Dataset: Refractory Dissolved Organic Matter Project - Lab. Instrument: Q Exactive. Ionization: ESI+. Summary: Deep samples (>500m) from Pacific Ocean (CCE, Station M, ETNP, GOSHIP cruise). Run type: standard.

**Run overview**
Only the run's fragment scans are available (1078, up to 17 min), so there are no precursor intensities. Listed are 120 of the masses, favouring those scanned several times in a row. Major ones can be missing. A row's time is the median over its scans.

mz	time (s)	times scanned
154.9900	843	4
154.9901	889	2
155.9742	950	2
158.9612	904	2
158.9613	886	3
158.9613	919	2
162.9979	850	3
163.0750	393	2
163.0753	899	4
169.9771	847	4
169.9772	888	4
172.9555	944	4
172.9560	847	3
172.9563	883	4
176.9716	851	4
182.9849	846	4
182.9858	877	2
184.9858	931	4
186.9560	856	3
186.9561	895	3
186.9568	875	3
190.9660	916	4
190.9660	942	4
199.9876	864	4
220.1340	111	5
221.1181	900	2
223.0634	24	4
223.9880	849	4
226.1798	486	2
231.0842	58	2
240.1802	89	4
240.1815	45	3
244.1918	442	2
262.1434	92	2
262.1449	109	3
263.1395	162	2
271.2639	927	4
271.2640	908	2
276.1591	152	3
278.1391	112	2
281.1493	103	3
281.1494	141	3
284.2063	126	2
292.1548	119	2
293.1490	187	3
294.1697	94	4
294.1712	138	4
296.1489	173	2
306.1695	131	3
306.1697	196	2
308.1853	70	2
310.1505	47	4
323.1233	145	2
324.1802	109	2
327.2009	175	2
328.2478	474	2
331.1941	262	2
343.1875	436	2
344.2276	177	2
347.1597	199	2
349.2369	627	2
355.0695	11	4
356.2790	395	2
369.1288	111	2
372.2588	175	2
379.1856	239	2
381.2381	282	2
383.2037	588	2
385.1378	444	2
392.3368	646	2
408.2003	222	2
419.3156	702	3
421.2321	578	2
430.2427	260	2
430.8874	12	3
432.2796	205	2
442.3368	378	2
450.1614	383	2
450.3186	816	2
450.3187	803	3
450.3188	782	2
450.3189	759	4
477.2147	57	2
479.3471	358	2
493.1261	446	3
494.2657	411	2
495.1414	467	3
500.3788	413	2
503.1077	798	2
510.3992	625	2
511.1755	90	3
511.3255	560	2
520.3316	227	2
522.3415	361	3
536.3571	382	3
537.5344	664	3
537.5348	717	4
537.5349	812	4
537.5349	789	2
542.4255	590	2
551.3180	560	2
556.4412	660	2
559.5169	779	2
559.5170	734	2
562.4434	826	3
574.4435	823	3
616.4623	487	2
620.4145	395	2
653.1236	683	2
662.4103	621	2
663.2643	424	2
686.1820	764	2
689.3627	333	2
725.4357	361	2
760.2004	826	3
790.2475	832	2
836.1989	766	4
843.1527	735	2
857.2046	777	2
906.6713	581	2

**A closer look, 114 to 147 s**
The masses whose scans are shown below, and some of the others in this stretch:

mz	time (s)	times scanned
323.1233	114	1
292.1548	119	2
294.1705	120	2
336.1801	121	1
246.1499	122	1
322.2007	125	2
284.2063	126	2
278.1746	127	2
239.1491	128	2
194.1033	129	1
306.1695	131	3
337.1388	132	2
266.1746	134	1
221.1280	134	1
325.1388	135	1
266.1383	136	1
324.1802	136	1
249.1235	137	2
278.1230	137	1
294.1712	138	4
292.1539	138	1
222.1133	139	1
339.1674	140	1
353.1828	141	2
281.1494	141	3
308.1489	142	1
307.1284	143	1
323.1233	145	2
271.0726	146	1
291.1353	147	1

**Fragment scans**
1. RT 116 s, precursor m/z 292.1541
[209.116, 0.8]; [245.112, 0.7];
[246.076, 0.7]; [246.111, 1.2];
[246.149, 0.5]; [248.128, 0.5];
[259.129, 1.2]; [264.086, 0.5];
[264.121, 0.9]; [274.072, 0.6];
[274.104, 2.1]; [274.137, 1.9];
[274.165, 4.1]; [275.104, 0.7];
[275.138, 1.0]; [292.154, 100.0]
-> Ion formula probably C16H22NO4+. This spectrum alone may not be enough to confirm it.

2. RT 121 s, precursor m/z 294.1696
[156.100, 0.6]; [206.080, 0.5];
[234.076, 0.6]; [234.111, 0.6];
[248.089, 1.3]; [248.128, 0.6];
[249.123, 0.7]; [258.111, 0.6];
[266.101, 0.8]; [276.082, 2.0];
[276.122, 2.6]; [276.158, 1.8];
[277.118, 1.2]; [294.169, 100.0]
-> Likely metal adduct ion. This scan alone may not settle the call. Confidence 0.70.

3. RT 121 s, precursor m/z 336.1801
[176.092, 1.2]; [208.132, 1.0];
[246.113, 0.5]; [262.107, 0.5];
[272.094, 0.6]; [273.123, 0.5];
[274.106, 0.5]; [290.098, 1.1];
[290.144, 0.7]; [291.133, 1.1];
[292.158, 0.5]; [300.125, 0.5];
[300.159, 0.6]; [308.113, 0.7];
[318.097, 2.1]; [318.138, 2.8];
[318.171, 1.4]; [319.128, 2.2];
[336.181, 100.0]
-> Ion formula probably C18H26NO5+. This spectrum alone may not be enough to confirm it.

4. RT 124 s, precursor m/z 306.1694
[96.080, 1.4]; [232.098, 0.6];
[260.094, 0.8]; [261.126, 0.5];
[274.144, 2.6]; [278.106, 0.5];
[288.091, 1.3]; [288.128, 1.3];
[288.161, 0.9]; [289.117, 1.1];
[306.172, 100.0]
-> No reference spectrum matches. No formula scored well. Losses from the precursor: CH4O to 274.144. Fragments with one fitting formula: 96.080 C6H10N+.

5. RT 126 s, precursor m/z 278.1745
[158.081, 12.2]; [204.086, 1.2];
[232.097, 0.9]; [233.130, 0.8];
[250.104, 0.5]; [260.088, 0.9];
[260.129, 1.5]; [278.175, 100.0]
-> Ion formula probably C16H24NO3+. Confidence 0.61.
Peak formulas, by exact mass: m/z 158.081 C7H12NO3+; m/z 278.175 C16H24NO3+ precursor

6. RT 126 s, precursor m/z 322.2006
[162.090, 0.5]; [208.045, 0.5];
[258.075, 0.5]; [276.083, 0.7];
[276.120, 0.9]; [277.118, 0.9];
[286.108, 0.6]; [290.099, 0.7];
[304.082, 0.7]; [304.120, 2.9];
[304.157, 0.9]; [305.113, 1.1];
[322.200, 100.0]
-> Ion formula probably C18H28NO4+. This scan alone may not settle the call.

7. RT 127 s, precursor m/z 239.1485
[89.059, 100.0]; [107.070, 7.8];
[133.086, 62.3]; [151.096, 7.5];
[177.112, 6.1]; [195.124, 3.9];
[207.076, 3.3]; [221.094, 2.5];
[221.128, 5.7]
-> Likely pentaethylene glycol, OCCOCCOCCOCCOCCO (C10H22O6, [M+H]+). Confidence 0.89. Likely class: Organooxygen compounds.
Candidates for C10H22O6 [M+H]+, with the chance of each: pentaethylene glycol, OCCOCCOCCOCCOCCO 0.89; other 0.11
Peak formulas, by exact mass: m/z 89.059 C4H9O2+ (*CCOCCO); m/z 107.070 C4H11O3+ (*OCCOCCO); m/z 133.086 C6H13O3+ (*CCOCCOCCO); m/z 151.096 C6H15O4+ (*OCCOCCOCCO); m/z 177.112 C8H17O4+ (*CCOCCOCCOCCO)

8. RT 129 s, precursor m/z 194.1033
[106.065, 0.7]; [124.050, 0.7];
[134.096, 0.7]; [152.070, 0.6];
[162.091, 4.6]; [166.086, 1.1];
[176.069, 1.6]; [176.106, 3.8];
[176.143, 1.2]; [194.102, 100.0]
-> Ion formula probably C8H12N5O+. This spectrum alone may not be enough to confirm it.

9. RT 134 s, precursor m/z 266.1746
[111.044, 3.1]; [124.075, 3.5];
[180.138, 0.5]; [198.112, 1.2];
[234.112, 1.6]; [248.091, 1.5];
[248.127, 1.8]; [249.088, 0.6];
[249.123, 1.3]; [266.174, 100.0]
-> Ion formula probably C15H24NO3+. This spectrum alone may not be enough to confirm it. Confidence 0.69.
Peak formulas, by exact mass: m/z 111.044 C6H7O2+; m/z 124.075 C7H10NO+; m/z 180.138 C11H18NO+; m/z 198.112 C10H16NO3+; m/z 266.174 C15H24NO3+ precursor

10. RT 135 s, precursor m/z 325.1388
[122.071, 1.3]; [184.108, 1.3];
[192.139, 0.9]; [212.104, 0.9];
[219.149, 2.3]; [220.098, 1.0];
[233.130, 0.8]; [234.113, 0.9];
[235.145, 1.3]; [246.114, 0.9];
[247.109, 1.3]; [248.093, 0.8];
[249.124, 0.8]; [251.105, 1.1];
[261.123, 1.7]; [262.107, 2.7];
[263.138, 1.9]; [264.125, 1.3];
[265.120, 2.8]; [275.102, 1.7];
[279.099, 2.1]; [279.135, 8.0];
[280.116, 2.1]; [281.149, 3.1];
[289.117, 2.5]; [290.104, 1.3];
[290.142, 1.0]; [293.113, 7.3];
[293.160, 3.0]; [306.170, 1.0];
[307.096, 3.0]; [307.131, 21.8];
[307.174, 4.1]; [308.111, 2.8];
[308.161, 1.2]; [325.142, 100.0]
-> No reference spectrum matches. No formula scored well. Losses from the precursor: NH3 to 308.111, CH4O to 293.113, 2 H2O to 289.117, CO2 to 281.149. Fragments with one fitting formula: 122.071 C6H8N3+.

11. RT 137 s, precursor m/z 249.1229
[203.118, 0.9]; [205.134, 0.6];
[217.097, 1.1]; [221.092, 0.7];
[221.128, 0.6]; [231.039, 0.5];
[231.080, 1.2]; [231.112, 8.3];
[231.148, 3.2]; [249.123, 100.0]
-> C13H17N2O3+; most likely C13H16N2O3 as [M+H]+. No structure assigned. Confidence 0.72.
Peak formulas, by exact mass: m/z 203.118 C12H15N2O+; m/z 205.134 C12H17N2O+; m/z 217.097 C12H13N2O2+; m/z 221.092 C11H13N2O3+; m/z 221.128 C12H17N2O2+; m/z 231.112 C13H15N2O2+; m/z 249.123 C13H17N2O3+ precursor

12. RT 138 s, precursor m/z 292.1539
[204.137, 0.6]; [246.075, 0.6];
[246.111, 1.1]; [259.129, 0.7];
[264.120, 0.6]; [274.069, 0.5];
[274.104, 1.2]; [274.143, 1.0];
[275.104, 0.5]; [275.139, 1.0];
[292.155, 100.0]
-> The ion is C16H22NO4+. This scan alone may not settle the call.

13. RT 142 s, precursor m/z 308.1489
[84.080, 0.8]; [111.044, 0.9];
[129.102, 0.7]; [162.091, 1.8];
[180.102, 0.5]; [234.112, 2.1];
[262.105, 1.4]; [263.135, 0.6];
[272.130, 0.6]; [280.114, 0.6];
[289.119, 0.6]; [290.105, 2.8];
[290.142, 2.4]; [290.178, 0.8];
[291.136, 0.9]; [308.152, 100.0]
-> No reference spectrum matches. No formula scored well. Losses from the precursor: C6H10O4 to 162.091. Fragments with one fitting formula: 129.102 C6H13N2O+, 111.044 C6H7O2+, 84.080 C5H10N+.

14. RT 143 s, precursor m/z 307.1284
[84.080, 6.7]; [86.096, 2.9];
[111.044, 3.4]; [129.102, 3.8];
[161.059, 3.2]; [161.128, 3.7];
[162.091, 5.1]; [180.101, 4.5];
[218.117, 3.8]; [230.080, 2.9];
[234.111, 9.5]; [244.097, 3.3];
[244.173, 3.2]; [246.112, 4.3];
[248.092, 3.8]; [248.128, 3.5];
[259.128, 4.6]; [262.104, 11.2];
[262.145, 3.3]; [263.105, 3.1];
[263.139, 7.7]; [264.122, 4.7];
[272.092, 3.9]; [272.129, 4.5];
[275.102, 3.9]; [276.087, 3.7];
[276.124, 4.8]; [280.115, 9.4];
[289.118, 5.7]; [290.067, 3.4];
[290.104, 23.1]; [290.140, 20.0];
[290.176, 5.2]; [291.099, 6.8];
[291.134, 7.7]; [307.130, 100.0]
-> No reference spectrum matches. No formula scored well. Losses from the precursor: H2O to 289.118, CH4O to 275.102, HNCO to 264.122, CO2 to 263.139. Fragments with one fitting formula: 129.102 C6H13N2O+, 111.044 C6H7O2+, 86.096 C5H12N+, 84.080 C5H10N+.

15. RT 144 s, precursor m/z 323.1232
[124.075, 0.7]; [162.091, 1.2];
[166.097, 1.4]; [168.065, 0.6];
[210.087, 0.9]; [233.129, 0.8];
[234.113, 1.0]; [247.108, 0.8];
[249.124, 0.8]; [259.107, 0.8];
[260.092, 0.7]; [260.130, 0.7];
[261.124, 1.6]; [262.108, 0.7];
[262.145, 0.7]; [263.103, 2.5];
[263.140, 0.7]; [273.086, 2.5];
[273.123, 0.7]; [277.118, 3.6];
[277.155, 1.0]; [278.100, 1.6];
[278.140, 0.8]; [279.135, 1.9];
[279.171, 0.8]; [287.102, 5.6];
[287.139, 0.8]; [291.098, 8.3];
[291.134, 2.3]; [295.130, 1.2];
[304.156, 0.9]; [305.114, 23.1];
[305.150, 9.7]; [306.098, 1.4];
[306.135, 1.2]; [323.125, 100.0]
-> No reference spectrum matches. No formula scored well. Losses from the precursor: 2 H2O to 287.102, CH2O2 to 277.118. Fragments with one fitting formula: 166.097 C8H12N3O+.

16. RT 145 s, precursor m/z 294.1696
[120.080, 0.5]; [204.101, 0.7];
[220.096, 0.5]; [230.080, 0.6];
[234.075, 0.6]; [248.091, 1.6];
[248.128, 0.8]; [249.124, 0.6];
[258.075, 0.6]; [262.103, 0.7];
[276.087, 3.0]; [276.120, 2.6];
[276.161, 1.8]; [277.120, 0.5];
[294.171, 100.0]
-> Likely metal adduct ion. This scan alone may not settle the call. Confidence 0.70.

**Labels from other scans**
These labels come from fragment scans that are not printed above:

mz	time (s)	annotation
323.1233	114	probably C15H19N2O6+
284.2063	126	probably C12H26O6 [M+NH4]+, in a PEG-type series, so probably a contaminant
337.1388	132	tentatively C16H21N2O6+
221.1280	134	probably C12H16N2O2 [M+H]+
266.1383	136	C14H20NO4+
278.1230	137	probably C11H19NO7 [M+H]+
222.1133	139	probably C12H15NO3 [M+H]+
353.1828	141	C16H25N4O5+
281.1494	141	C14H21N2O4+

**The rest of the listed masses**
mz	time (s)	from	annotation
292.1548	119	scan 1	tentatively C16H22NO4+
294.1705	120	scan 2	probably a metal adduct ion
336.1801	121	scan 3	tentatively C18H26NO5+
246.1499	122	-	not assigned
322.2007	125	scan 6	tentatively C18H28NO4+
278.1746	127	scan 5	tentatively C16H24NO3+
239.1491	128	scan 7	likely pentaethylene glycol, C10H22O6 [M+H]+, usually a lab contaminant
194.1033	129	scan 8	tentatively C8H12N5O+
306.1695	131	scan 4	not assigned
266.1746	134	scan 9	tentatively C15H24NO3+
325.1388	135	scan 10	not assigned
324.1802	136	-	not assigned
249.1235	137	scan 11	probably C13H16N2O3 [M+H]+
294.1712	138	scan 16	probably a metal adduct ion
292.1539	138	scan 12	probably C16H22NO4+
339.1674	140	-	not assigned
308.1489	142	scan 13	not assigned
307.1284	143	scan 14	not assigned
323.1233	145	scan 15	not assigned
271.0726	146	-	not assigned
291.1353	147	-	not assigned